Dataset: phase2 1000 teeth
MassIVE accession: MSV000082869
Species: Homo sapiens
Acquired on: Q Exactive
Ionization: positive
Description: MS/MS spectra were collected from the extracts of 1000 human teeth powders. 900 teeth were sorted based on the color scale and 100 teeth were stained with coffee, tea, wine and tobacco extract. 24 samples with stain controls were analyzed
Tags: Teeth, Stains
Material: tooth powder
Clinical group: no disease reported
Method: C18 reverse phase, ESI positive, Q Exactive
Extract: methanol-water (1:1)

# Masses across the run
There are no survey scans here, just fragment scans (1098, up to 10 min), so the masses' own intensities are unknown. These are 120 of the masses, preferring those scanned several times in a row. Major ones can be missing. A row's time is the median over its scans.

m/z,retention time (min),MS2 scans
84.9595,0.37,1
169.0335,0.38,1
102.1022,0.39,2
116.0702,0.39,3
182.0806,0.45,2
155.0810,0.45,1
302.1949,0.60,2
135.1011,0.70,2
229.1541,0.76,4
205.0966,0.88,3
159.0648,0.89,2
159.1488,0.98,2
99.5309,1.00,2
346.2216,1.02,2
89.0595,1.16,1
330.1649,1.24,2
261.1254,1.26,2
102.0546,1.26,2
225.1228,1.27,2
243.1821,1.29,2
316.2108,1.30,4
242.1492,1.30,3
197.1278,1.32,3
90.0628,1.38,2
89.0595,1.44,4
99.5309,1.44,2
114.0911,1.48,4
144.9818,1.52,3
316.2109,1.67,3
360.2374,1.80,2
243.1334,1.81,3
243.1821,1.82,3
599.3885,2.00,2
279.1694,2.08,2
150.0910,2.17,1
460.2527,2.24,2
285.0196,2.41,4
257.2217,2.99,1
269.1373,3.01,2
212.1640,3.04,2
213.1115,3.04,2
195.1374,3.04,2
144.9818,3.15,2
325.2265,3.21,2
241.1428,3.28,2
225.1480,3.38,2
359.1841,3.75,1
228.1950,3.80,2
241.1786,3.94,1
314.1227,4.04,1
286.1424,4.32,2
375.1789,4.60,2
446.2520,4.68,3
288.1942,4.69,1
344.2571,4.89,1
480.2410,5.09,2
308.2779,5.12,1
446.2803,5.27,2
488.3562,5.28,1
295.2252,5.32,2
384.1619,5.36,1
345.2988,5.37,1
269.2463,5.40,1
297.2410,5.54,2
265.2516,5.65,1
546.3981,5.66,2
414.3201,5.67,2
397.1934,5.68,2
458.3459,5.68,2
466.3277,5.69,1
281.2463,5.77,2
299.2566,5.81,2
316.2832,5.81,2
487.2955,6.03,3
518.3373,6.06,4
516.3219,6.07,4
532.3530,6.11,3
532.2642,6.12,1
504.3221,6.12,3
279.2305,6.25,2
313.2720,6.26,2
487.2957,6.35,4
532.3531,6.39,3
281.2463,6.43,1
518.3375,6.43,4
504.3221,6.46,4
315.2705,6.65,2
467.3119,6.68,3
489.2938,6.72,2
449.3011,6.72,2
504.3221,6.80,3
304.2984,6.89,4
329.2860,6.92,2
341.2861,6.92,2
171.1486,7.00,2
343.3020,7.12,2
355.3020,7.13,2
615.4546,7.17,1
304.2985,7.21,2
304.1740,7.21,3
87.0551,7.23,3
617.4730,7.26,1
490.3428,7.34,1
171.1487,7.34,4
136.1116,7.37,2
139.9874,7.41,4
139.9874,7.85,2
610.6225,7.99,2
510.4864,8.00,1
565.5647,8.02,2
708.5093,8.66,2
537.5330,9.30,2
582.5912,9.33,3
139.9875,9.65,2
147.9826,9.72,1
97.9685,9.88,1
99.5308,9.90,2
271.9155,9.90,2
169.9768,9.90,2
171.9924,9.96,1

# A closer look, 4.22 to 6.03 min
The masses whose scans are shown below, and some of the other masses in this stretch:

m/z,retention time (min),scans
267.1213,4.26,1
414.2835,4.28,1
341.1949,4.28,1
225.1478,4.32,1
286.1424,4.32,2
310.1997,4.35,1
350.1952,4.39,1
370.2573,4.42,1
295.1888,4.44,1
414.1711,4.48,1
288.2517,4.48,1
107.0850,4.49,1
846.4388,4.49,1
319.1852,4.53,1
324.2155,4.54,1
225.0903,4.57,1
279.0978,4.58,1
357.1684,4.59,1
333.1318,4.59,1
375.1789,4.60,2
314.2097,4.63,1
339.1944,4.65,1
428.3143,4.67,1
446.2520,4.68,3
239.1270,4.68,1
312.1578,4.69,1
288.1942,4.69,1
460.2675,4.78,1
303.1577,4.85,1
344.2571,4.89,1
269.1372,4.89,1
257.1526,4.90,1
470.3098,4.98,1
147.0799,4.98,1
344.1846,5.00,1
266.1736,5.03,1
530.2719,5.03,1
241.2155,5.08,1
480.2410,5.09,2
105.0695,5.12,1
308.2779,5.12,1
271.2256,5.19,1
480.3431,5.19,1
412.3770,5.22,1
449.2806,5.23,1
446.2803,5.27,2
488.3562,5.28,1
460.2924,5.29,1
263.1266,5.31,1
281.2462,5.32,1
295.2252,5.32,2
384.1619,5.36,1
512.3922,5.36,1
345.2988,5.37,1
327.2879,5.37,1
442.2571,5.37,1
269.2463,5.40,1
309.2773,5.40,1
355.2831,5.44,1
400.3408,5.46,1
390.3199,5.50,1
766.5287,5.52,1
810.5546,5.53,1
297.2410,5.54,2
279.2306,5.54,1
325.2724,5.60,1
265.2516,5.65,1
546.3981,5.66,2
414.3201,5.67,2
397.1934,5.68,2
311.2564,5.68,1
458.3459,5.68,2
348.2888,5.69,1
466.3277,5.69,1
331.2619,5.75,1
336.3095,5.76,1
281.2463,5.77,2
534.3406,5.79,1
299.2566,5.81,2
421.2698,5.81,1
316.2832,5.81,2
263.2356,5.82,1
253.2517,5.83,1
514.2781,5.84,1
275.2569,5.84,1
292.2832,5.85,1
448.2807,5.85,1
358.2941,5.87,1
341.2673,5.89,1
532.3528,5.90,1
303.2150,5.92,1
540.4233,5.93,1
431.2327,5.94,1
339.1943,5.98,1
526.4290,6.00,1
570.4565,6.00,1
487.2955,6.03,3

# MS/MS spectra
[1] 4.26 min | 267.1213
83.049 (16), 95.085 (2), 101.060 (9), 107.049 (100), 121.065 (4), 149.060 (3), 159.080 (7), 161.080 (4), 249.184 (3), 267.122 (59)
The ion is C14H19O5+. Estimated probability 0.99.
Fragment ions:
  267.122 precursor
  161.080 C7H13O4+ (loss of C7H6O)
  159.080 C11H11O+ (loss of C3H8O4)
  107.049 C7H7O+ (loss of C7H12O4)
  101.060 C5H9O2+ (loss of C9H10O3)
  83.049 C5H7O+ (loss of C9H12O4)

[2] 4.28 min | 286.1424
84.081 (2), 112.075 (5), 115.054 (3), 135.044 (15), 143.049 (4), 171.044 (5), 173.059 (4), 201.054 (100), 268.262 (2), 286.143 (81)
Piperine, C17H19NO3, [M+H]+, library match (level 2). SMILES C(=O)(C=CC=Cc1ccc2c(c1)OCO2)N1CCCCC1. Class: Alkaloids and derivatives.
Fragment ions:
  286.143 precursor
  201.054 C12H9O3+ (piece *C(=O)C=CC=Cc1ccc2c(c1)OCO2)
  173.059 C11H9O2+ (piece *C=CC=Cc1ccc2c(c1)OCO2)
  171.044 C11H7O2+ (loss of C6H13NO)
  143.049 C10H7O+ (loss of C7H13NO2)
  135.044 C8H7O2+ (loss of C9H13NO)
  115.054 C9H7+ (loss of C8H13NO3)
  112.075 C6H10NO+ (piece *C(=O)N1CCCCC1)
  84.081 C5H10N+ tetrahydropyridinium (piperidine type)

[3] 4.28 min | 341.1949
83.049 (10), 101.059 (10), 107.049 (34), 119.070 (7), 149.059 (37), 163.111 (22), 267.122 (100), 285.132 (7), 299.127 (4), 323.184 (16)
The ion is C18H29O6+. Estimated probability 1.00. Class: Benzene and substituted derivatives.
Fragment ions:
  323.184 C18H27O5+ (loss of H2O)
  285.132 C14H21O6+ (loss of C4H8)
  267.122 C14H19O5+ (loss of C4H10O)
  163.111 C11H15O+ (loss of C7H14O5)
  149.059 C9H9O2+ (loss of C9H20O4)
  119.070 C5H11O3+
  107.049 C7H7O+
  101.059 C5H9O2+
  83.049 C5H7O+

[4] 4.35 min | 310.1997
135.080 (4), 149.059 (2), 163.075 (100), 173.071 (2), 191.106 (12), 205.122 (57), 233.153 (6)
Best ion formula, uncertain: C17H28NO4+. Another ion of the same compound would help confirm this. Estimated probability 0.59.
Fragment ions:
  233.153 C15H21O2+ (loss of C2H7NO2)
  205.122 C13H17O2+ (loss of C4H11NO2)
  191.106 C12H15O2+ (loss of C5H13NO2)
  163.075 C10H11O2+ (loss of C7H17NO2)

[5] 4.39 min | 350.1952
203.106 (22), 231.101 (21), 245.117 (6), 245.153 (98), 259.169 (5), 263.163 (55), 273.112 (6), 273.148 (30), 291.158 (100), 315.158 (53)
Best ion formula, uncertain: C19H28NO5+. Estimated probability 0.81.
Fragment ions:
  315.158 C19H23O4+ (loss of H2O + NH3)
  291.158 C17H23O4+ (loss of C2H5NO)
  273.148 C17H21O3+ (loss of C2H7NO2)
  273.112 C16H17O4+
  263.163 C16H23O3+ (loss of C3H5NO2)
  259.169 C17H23O2+ (loss of C2H5NO3)
  245.153 C16H21O2+ (loss of C3H7NO3)
  245.117 C15H17O3+ (loss of C4H11NO2)
  231.101 C14H15O3+ (loss of C5H13NO2)
  203.106 C13H15O2+ (loss of C6H13NO3)

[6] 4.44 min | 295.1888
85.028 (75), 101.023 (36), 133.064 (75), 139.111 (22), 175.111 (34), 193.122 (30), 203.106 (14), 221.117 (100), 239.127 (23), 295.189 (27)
The ion is C17H27O4+. Estimated probability 0.99.
Fragment ions:
  295.189 precursor
  239.127 C13H19O4+ (loss of C4H8)
  221.117 C13H17O3+ (loss of C4H10O)
  193.122 C12H17O2+ (loss of C5H10O2)
  175.111 C12H15O+ (loss of C5H12O3)
  139.111 C9H15O+ (loss of C8H12O3)
  133.064 C9H9O+ (loss of C8H18O3)
  101.023 C4H5O3+ (loss of C13H22O)
  85.028 C4H5O2+

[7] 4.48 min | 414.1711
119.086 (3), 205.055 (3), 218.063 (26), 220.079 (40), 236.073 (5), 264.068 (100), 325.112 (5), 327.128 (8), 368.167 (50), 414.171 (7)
Ion C23H28NO4S+, likely [M+H]+ of C23H27NO4S; structure open. Estimated probability 0.72.
Fragment ions:
  414.171 precursor
  368.167 C22H26NO2S+ (loss of CH2O2)
  264.068 C13H14NO3S+ (loss of C10H14O)
  236.073 C12H14NO2S+ (loss of C11H14O2)
  220.079 C12H14NOS+ (loss of C11H14O3)
  218.063 C12H12NOS+ (loss of C11H16O3)

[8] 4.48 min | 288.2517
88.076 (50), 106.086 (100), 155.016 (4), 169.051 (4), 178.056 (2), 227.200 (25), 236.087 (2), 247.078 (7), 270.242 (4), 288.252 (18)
[M+H]+ of C16H33NO3: Lauryl diethanolamide, CCCCCCCCCCCC(=O)N(CCO)CCO, or an isomer much like it. Estimated probability 0.98. Class: Fatty Acyls.
Chance of each structure for C16H33NO3 [M+H]+:
  Lauryl diethanolamide, CCCCCCCCCCCC(=O)N(CCO)CCO 0.16
  not listed 0.84
Fragment ions:
  288.252 precursor
  270.242 C16H32NO2+ (loss of H2O)
  227.200 C14H27O2+ (loss of C2H7NO)
  106.086 C4H12NO2+ (loss of C12H22O)
  88.076 C4H10NO+

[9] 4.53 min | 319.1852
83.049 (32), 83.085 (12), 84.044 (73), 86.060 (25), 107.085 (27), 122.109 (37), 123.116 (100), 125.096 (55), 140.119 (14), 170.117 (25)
Best ion formula, uncertain: C17H28NaO4+. Another ion of the same compound would help confirm this. Estimated probability 0.59.
Fragment ions:
  125.096 C8H13O+ (loss of C9H15NaO3)
  123.116 C9H15+ (loss of C8H13NaO4)
  107.085 C8H11+
  83.085 C6H11+
  83.049 C5H7O+

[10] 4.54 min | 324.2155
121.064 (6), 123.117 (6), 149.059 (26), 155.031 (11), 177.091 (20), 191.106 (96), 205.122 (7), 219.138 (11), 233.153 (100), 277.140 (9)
The ion is C18H30NO4+. Estimated probability 1.00.
Fragment ions:
  233.153 C15H21O2+ (loss of C3H9NO2)
  219.138 C14H19O2+ (loss of C4H11NO2)
  205.122 C13H17O2+ (loss of C5H13NO2)
  191.106 C12H15O2+ (loss of C6H15NO2)
  177.091 C11H13O2+ (loss of C7H17NO2)
  149.059 C9H9O2+ (loss of C9H21NO2)
  123.117 C9H15+
  121.064 C8H9O+

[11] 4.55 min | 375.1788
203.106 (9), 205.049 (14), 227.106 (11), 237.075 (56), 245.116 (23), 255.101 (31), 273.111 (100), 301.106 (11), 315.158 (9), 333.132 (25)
Ion C21H27O6+, likely [M+H]+ of C21H26O6; structure open. Estimated probability 0.93.
Fragment ions:
  333.132 C18H21O6+ (loss of C3H6)
  315.158 C19H23O4+ (loss of C2H4O2)
  301.106 C17H17O5+ (loss of C4H10O)
  273.111 C16H17O4+ (loss of C5H10O2)
  255.101 C16H15O3+ (loss of C5H12O3)
  245.116 C15H17O3+ (loss of C6H10O3)
  237.075 C12H13O5+ (loss of C9H14O)
  227.106 C15H15O2+ (loss of C6H12O4)
  205.049 C11H9O4+ (loss of C10H18O2)
  203.106 C13H15O2+ (loss of C8H12O4)

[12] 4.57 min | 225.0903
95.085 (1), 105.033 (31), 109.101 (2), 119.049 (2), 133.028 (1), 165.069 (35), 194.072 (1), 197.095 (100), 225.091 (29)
Tentatively methyl 2-hydroxy-2,2-diphenylacetate, COC(=O)C(O)(c1ccccc1)c1ccccc1 (C15H14O3, [M+H-H2O]+). Estimated probability 0.69.
Chance of each structure for C15H14O3 [M+H-H2O]+:
  methyl 2-hydroxy-2,2-diphenylacetate, COC(=O)C(O)(c1ccccc1)c1ccccc1 0.69
  not listed 0.31
Fragment ions:
  225.091 precursor
  197.095 C14H13O+ (loss of CO)
  165.069 C13H9+ (loss of C2H4O2)
  105.033 C7H5O+ (loss of C8H8O)

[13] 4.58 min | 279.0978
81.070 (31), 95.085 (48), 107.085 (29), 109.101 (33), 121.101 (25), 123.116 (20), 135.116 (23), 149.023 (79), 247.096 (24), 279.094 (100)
By mass alone: 135.116 C10H15+, 123.116 C9H15+, 121.101 C9H13+, 109.101 C8H13+, 107.085 C8H11+, 95.085 C7H11+, 81.070 C6H9+. Ranked ion formulas (unconfirmed): C11H20O6P+, score 0.36. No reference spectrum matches.

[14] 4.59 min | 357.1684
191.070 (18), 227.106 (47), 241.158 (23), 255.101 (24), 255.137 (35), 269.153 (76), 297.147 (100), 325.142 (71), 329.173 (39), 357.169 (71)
Elutes with scan 11, and together they fit one molecule, C21H26O6, as [M+H]+ there and [M+H-H2O]+ here. That would make the ion C21H25O5+.
Fragment ions:
  357.169 precursor
  329.173 C20H25O4+ (loss of CO)
  325.142 C20H21O4+ (loss of CH4O)
  297.147 C19H21O3+ (loss of C2H4O2)
  269.153 C18H21O2+ (loss of C3H4O3)
  255.137 C17H19O2+ (loss of C4H6O3)
  255.101 C16H15O3+ (loss of C5H10O2)
  241.158 C17H21O+ (loss of C4H4O4)
  227.106 C15H15O2+ (loss of C6H10O3)
  191.070 C11H11O3+ (loss of C10H14O2)

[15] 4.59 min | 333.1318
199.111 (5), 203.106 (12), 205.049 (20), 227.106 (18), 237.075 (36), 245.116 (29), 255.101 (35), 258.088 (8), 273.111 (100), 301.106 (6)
The ion is C18H21O6+. Estimated probability 1.00.
Fragment ions:
  301.106 C17H17O5+ (loss of CH4O)
  273.111 C16H17O4+ (loss of C2H4O2)
  255.101 C16H15O3+ (loss of C2H6O3)
  245.116 C15H17O3+ (loss of C3H4O3)
  237.075 C12H13O5+ (loss of C6H8O)
  227.106 C15H15O2+ (loss of C3H6O4)
  205.049 C11H9O4+ (loss of C7H12O2)
  203.106 C13H15O2+ (loss of C5H6O4)
  199.111 C14H15O+ (loss of C4H6O5)

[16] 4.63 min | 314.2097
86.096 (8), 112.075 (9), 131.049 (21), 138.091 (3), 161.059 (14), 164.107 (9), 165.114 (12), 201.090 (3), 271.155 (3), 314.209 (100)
Ranked ion formulas (unconfirmed): C20H28NO2+, score 0.75. If right, neutral C20H27NO2, [M+H]+. Under C20H28NO2+: fragment formulas: 201.090 C13H13O2+, 164.107 C10H14NO+, 161.059 C10H9O2+, 138.091 C8H12NO+, 131.049 C9H7O+, 112.075 C6H10NO+, 86.096 C5H12N+. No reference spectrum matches.

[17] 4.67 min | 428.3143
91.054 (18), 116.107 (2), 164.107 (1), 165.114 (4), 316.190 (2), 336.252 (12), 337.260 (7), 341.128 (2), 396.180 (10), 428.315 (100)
The ion is C27H42NO3+. Estimated probability 1.00.
Fragment ions:
  428.315 precursor
  337.260 C20H35NO3+•
  336.252 C20H34NO3+ (loss of C7H8)
  316.190 C19H26NO3+ (loss of C8H16)
  165.114 C10H15NO+•
  164.107 C10H14NO+
  116.107 C6H14NO+
  91.054 C7H7+

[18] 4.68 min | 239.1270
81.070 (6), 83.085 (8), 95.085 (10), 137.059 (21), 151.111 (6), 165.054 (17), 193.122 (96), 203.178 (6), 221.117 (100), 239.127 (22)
Ion C13H19O4+, likely [M+H]+ of C13H18O4; structure open. Estimated probability 0.96.
Fragment ions:
  239.127 precursor
  221.117 C13H17O3+ (loss of H2O)
  193.122 C12H17O2+ (loss of CH2O2)
  165.054 C9H9O3+ (loss of C4H10O)
  151.111 C10H15O+ (loss of C3H4O3)
  137.059 C8H9O2+ (loss of C5H10O2)
  95.085 C7H11+ (loss of C6H8O4)
  83.085 C6H11+ (loss of C7H8O4)
  81.070 C6H9+ (loss of C7H10O4)

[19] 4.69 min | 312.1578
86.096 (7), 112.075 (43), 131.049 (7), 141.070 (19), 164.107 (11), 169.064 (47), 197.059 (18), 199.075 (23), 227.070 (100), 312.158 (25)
[M+H]+ of C19H21NO3, probably Piperettine, O=C(C=CC=CC=Cc1ccc2c(c1)OCO2)N1CCCCC1. Estimated probability 0.71. Class: Benzodioxoles.
Chance of each structure for C19H21NO3 [M+H]+:
  Piperettine, O=C(C=CC=CC=Cc1ccc2c(c1)OCO2)N1CCCCC1 0.71
  not listed 0.29
Fragment ions:
  312.158 precursor
  227.070 C14H11O3+ (piece *C(=O)C=CC=CC=Cc1ccc2c(c1)OCO2)
  199.075 C13H11O2+ (piece *C=CC=CC=Cc1ccc2c(c1)OCO2)
  197.059 C13H9O2+ (loss of C6H13NO)
  169.064 C12H9O+ (loss of C7H13NO2)
  164.107 C10H14NO+ (piece *C=CC=CC(=O)N1CCCCC1)
  141.070 C11H9+ (loss of C8H13NO3)
  131.049 C9H7O+ (loss of C10H15NO2)
  112.075 C6H10NO+ (piece *C(=O)N1CCCCC1)
  86.096 C5H12N+ (piece *N1CCCCC1)

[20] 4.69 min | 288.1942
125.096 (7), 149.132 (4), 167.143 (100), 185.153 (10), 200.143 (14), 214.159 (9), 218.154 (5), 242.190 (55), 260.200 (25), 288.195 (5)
The ion is C18H26NO2+. Estimated probability 0.99.
Fragment ions:
  288.195 precursor
  260.200 C17H26NO+ (loss of CO)
  242.190 C17H24N+ (loss of CH2O2)
  218.154 C14H20NO+ (loss of C4H6O)
  214.159 C15H20N+ (loss of C3H6O2)
  200.143 C14H18N+ (loss of C4H8O2)
  185.153 C11H21O2+ (loss of C7H5N)
  167.143 C11H19O+ (loss of C7H7NO)
  149.132 C11H17+ (loss of C7H9NO2)
  125.096 C8H13O+ (loss of C10H13NO)

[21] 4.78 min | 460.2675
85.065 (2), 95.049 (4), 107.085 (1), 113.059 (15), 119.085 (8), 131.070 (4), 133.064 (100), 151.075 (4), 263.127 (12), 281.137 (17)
Best ion formula, uncertain: C26H38NO6+. Estimated probability 0.84.
Fragment ions:
  281.137 C15H21O5+ (loss of C11H17NO)
  263.127 C15H19O4+ (loss of C11H19NO2)
  133.064 C9H9O+
  131.070 C6H11O3+
  119.085 C9H11+
  113.059 C6H9O2+

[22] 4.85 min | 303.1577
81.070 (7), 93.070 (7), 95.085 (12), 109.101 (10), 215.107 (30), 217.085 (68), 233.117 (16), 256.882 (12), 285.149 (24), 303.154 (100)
By mass alone: 109.101 C8H13+, 95.085 C7H11+, 93.070 C7H9+, 81.070 C6H9+. Formula: undetermined. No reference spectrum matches.

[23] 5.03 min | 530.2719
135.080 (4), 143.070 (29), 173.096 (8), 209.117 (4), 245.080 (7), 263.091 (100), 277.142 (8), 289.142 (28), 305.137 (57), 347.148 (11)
Best ion formula, uncertain: C29H40NO8+. Estimated probability 0.60.
Fragment ions:
  347.148 C19H23O6+ (loss of C10H17NO2)
  305.137 C17H21O5+
  289.142 C17H21O4+
  277.142 C16H21O4+
  263.091 C14H15O5+
  245.080 C14H13O4+
  209.117 C12H17O3+
  173.096 C12H13O+
  143.070 C7H11O3+

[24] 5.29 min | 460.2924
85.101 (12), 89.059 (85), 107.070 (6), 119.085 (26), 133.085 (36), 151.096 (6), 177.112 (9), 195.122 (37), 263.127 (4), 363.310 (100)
Likely CCCCCCCCCCCCOCCOCCOCCOCCOS(=O)(=O)O or a close isomer (C20H42O8S, [M+NH4]+). Estimated probability 0.75. Class: Organic sulfuric acids and derivatives.
Fragment ions:
  363.310 C20H43O5+ (loss of H3NO3S)
  195.122 C8H19O5+
  177.112 C8H17O4+
  151.096 C6H15O4+
  133.085 C6H13O3+
  119.085 C9H11+
  107.070 C4H11O3+
  89.059 C4H9O2+
  85.101 C6H13+

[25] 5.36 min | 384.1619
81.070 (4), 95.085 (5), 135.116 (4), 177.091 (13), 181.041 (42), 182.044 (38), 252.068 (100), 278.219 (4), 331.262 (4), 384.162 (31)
Ion C22H26NO3S+, likely [M+H]+ of C22H25NO3S; structure open. This scan alone may not settle the call. Estimated probability 0.86.
Fragment ions:
  384.162 precursor
  252.068 C12H14NO3S+ (loss of C10H12)
  177.091 C11H13O2+
  135.116 C10H15+
  95.085 C7H11+
  81.070 C6H9+

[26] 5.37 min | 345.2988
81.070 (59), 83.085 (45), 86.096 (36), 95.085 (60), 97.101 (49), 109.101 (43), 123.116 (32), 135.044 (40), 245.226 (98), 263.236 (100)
By mass alone: 123.116 C9H15+, 109.101 C8H13+, 97.101 C7H13+, 95.085 C7H11+, 86.096 C5H12N+, 83.085 C6H11+, 81.070 C6H9+. Formula: undetermined. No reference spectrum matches.

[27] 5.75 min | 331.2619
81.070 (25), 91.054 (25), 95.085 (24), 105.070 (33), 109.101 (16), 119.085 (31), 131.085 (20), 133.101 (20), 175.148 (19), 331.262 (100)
The ion is C22H35O2+. Estimated probability 1.00.
Fragment ions:
  331.262 precursor
  175.148 C13H19+ (loss of C9H16O2)
  133.101 C10H13+ (loss of C12H22O2)
  131.085 C10H11+
  119.085 C9H11+
  109.101 C8H13+
  105.070 C8H9+
  95.085 C7H11+
  91.054 C7H7+
  81.070 C6H9+

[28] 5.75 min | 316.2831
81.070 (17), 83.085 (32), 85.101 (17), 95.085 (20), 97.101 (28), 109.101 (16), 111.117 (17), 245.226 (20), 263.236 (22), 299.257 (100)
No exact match. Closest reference: Heptadecanoyl Ethanolamide, CCCCCCCCCCCCCCCCC(=O)NCCO ([M+H]+ 314.3054), shifted by +1.9793 (+O -CH2). So [M+H]+ of C18H37NO3. The link is tentative.
Fragment ions:
  299.257 C18H35O3+ (loss of NH3)
  263.236 C18H31O+ (loss of 2 H2O + NH3)
  245.226 C18H29+
  111.117 C8H15+
  109.101 C8H13+
  97.101 C7H13+
  95.085 C7H11+
  85.101 C6H13+
  83.085 C6H11+
  81.070 C6H9+

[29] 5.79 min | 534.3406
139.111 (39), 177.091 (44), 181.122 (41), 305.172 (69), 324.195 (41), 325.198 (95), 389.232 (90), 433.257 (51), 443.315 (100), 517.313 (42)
Ion C30H48NO7+, likely [M+NH4]+ of C30H44O7; structure open. Estimated probability 0.92.
Fragment ions:
  517.313 C30H45O7+ (loss of NH3)
  443.315 C28H43O4+ (loss of C2H5NO3)
  433.257 C25H37O6+ (loss of C5H11NO)
  389.232 C23H33O5+ (loss of C7H15NO2)
  181.122 C11H17O2+
  177.091 C11H13O2+
  139.111 C9H15O+

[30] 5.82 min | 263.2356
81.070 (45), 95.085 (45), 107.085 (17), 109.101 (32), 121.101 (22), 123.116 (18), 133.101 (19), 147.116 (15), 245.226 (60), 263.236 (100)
The ion is C18H31O+. Estimated probability 1.00. Class: Fatty Acyls.
Fragment ions:
  263.236 precursor
  245.226 C18H29+ (loss of H2O)
  147.116 C11H15+ (loss of C7H16O)
  133.101 C10H13+ (loss of C8H18O)
  123.116 C9H15+ (loss of C9H16O)
  121.101 C9H13+ (loss of C9H18O)
  109.101 C8H13+ (loss of C10H18O)
  107.085 C8H11+ (loss of C10H20O)
  95.085 C7H11+ (loss of C11H20O)
  81.070 C6H9+ (loss of C12H22O)

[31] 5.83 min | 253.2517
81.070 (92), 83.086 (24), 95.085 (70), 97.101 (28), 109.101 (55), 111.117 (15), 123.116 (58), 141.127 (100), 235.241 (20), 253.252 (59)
The ion is C17H33O+. Estimated probability 1.00.
Fragment ions:
  253.252 precursor
  235.241 C17H31+ (loss of H2O)
  141.127 C9H17O+ (loss of C8H16)
  123.116 C9H15+ (loss of C8H18O)
  111.117 C8H15+ (loss of C9H18O)
  109.101 C8H13+ (loss of C9H20O)
  97.101 C7H13+ (loss of C10H20O)
  95.085 C7H11+ (loss of C10H22O)
  83.086 C6H11+ (loss of C11H22O)
  81.070 C6H9+ (loss of C11H24O)

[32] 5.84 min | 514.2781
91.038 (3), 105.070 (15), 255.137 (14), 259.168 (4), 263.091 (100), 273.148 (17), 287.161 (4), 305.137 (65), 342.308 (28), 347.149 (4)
Ion C29H40NO7+, likely [M+NH4]+ of C29H36O7; structure open. Estimated probability 0.81. Class: Benzene and substituted derivatives. This scan alone may not settle the call.
Fragment ions:
  347.149 C19H23O6+ (loss of C10H17NO)
  305.137 C17H21O5+
  273.148 C17H21O3+
  263.091 C14H15O5+
  255.137 C17H19O2+
  105.070 C8H9+

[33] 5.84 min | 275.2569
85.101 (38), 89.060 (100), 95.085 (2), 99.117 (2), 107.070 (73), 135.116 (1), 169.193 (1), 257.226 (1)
The ion is C16H35O3+. Estimated probability 1.00. Class: Organooxygen compounds.
Fragment ions:
  107.070 C4H11O3+ (loss of C12H24)
  85.101 C6H13+ (loss of C10H22O3)

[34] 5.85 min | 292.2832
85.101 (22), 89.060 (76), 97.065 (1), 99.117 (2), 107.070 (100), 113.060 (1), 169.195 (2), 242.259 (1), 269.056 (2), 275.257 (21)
[M+NH4]+ of C16H34O3; a weak lead is 2-(2-dodecoxyethoxy)ethanol, CCCCCCCCCCCCOCCOCCO or something close to it. Estimated probability 0.54. Class: Organooxygen compounds.
Fragment ions:
  275.257 C16H35O3+ (loss of NH3)
  107.070 C4H11O3+ (loss of C12H27N)
  85.101 C6H13+

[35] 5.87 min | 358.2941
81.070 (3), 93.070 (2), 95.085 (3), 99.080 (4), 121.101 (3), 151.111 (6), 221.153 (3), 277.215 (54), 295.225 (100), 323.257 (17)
The ion is C20H40NO4+. Estimated probability 1.00. Class: Fatty Acyls.
Fragment ions:
  323.257 C20H35O3+ (loss of H2O + NH3)
  295.225 C18H31O3+
  277.215 C18H29O2+
  151.111 C10H15O+

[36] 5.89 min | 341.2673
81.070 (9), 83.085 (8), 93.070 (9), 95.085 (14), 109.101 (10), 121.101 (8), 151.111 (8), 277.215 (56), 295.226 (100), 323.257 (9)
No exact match. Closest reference: FA 18:2 ethyl ester ([M+H]+ 309.2788), shifted by +31.9898 (+O2). Likely C20H36O4, observed as [M+H]+. Reads as two more oxygens. The formula is firmer than the structure.
Fragment ions:
  295.226 C18H31O3+ (loss of C2H6O)
  277.215 C18H29O2+
  121.101 C9H13+
  109.101 C8H13+
  95.085 C7H11+
  93.070 C7H9+
  83.085 C6H11+
  81.070 C6H9+

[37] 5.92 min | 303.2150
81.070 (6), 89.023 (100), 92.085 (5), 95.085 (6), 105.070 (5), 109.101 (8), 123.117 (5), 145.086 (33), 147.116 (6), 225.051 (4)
Ion C16H31O5+, likely [M+H]+ of C16H30O5; structure open. Estimated probability 0.97.
Fragment ions:
  147.116 C11H15+
  145.086 C7H13O3+ (loss of C9H18O2)
  123.117 C9H15+ (loss of C7H16O5)
  109.101 C8H13+ (loss of C8H18O5)
  105.070 C8H9+
  95.085 C7H11+
  89.023 C3H5O3+
  81.070 C6H9+

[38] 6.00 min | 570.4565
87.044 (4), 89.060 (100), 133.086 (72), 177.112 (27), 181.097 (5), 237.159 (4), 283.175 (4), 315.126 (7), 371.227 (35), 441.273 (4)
Ion C29H64NO9+, likely [M+NH4]+ of C29H60O9; structure open. Estimated probability 0.95. Class: Organooxygen compounds.
Chance of each structure for C29H60O9 [M+NH4]+:
  CCCCCCCCCCCC(C)OCCOCCOCCOCCOCCOCCOCCOCCO 0.26
  CCCCCCCCCCCCCOCCOCCOCCOCCOCCOCCOCCOCCO 0.14
  CCCCCCCCCCC(CC)OCCOCCOCCOCCOCCOCCOCCOCCO (in silico) 0.04
  CCCCCCC(CCCCCC)OCCOCCOCCOCCOCCOCCOCCOCCO (in silico) 0.03
  not listed 0.53
Fragment ions:
  371.227 C16H35O9+ (loss of C13H29N)
  283.175 C12H27O7+
  177.112 C8H17O4+
  133.086 C6H13O3+
  89.060 C4H9O2+
  87.044 C4H7O2+

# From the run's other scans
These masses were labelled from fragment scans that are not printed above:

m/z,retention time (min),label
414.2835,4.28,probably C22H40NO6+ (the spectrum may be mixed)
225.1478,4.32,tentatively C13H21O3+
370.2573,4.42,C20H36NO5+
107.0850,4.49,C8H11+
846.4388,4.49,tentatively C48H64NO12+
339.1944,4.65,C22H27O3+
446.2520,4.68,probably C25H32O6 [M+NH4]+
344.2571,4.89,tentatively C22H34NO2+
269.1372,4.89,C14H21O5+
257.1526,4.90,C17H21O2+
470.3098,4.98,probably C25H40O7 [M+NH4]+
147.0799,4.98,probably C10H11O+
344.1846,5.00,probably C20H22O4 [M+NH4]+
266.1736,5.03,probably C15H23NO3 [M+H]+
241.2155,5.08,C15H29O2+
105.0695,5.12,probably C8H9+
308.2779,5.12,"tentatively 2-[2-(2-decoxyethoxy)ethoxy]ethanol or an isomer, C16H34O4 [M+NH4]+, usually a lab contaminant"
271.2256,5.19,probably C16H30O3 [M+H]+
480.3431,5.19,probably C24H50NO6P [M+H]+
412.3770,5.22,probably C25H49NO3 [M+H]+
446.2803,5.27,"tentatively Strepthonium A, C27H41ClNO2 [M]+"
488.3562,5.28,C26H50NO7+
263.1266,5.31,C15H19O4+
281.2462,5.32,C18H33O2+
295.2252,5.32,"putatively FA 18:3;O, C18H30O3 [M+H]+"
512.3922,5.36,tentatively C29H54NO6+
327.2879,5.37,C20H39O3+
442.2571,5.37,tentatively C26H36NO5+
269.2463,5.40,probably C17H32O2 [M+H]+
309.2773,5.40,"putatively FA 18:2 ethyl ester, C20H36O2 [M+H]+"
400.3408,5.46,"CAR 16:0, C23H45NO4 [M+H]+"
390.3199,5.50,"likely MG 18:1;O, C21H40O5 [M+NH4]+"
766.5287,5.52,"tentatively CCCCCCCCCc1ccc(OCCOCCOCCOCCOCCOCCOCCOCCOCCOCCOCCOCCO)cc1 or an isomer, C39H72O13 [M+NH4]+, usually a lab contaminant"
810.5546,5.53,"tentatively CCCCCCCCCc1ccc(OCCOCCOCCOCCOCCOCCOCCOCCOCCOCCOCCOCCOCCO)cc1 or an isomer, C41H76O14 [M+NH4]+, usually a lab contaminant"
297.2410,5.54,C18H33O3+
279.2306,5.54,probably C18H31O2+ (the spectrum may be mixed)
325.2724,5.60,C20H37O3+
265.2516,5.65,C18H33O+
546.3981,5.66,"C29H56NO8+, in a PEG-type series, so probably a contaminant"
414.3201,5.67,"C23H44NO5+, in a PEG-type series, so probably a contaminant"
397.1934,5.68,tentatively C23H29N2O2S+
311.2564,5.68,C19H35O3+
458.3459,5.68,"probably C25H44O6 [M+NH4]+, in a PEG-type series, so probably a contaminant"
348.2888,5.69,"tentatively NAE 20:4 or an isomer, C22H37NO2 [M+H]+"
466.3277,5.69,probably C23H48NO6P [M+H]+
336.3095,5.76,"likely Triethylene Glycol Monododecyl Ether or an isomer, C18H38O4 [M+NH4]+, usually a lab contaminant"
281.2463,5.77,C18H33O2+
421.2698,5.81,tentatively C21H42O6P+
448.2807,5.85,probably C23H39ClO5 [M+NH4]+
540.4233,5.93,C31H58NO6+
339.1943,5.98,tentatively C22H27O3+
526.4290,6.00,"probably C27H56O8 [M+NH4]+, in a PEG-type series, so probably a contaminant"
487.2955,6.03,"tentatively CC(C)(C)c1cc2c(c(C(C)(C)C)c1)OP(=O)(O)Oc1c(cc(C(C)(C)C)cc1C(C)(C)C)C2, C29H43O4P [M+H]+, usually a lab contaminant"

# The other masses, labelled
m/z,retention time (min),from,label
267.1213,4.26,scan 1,C14H19O5+
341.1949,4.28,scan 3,C18H29O6+
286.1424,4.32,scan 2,"putatively Piperine, C17H19NO3 [M+H]+"
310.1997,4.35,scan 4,tentatively C17H28NO4+
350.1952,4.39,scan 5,tentatively C19H28NO5+
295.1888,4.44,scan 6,C17H27O4+
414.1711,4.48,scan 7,probably C23H27NO4S [M+H]+
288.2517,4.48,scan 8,"Lauryl diethanolamide or an isomer, C16H33NO3 [M+H]+, usually a lab contaminant"
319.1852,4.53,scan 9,tentatively C17H28NaO4+
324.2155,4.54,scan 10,C18H30NO4+
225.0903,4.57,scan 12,"tentatively methyl 2-hydroxy-2,2-diphenylacetate, C15H14O3 [M+H-H2O]+"
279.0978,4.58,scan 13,unknown
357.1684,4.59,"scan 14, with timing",probably [M+H-H2O]+ of the molecule that gives 375.1789 (C21H26O6)
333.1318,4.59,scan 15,C18H21O6+
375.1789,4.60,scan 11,probably C21H26O6 [M+H]+
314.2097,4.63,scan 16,unknown
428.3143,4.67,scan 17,C27H42NO3+
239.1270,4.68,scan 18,probably C13H18O4 [M+H]+
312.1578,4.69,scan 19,"likely Piperettine, C19H21NO3 [M+H]+"
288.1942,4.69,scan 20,C18H26NO2+
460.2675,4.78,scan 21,tentatively C26H38NO6+
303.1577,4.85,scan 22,unknown
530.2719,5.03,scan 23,tentatively C29H40NO8+
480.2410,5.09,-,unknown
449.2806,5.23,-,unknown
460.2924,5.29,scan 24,"likely CCCCCCCCCCCCOCCOCCOCCOCCOS(=O)(=O)O or an isomer, C20H42O8S [M+NH4]+, usually a lab contaminant"
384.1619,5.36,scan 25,probably C22H25NO3S [M+H]+
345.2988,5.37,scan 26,unknown
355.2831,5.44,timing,probably [M+H-H2O]+ of the molecule that gives 390.3199 (likely MG 18:1;O)
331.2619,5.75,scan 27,C22H35O2+
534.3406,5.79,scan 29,probably C30H44O7 [M+NH4]+
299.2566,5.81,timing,probably [M+H-NH3]+ of the molecule that gives 316.2832 (C18H37NO3)
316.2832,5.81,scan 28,probably C18H37NO3 [M+H]+
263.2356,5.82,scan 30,C18H31O+
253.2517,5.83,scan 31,C17H33O+
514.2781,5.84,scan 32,probably C29H36O7 [M+NH4]+
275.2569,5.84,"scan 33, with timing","probably [M+H]+ of the molecule that gives 292.2832 (tentatively 2-(2-dodecoxyethoxy)ethanol or an isomer), usually a lab contaminant"
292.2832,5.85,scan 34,"tentatively 2-(2-dodecoxyethoxy)ethanol or an isomer, C16H34O3 [M+NH4]+, usually a lab contaminant"
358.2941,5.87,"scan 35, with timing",probably [M+NH4]+ of the molecule that gives 341.2673 (C20H36O4)
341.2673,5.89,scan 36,probably C20H36O4 [M+H]+
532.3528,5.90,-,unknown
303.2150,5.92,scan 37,probably C16H30O5 [M+H]+
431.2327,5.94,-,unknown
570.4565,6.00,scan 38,"probably C29H60O9 [M+NH4]+, in a PEG-type series, so probably a contaminant"

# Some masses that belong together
- At 4.60 min, 2 masses probably come from one molecule, C21H26O6: 375.1789 [M+H]+ and 357.1684 [M+H-H2O]+.
- At 5.50 min, 2 masses probably come from one molecule, likely MG 18:1;O (C21H40O5): 390.3199 [M+NH4]+ and 355.2831 [M+H-H2O]+.
- At 5.81 min, 2 masses probably come from one molecule, C18H37NO3: 316.2832 [M+H]+ and 299.2566 [M+H-NH3]+.
- At 5.85 min, 2 masses probably come from one molecule, tentatively 2-(2-dodecoxyethoxy)ethanol or an isomer (C16H34O3), usually a lab contaminant: 292.2832 [M+NH4]+ and 275.2569 [M+H]+.
- At 5.89 min, 2 masses probably come from one molecule, C20H36O4: 341.2673 [M+H]+ and 358.2941 [M+NH4]+.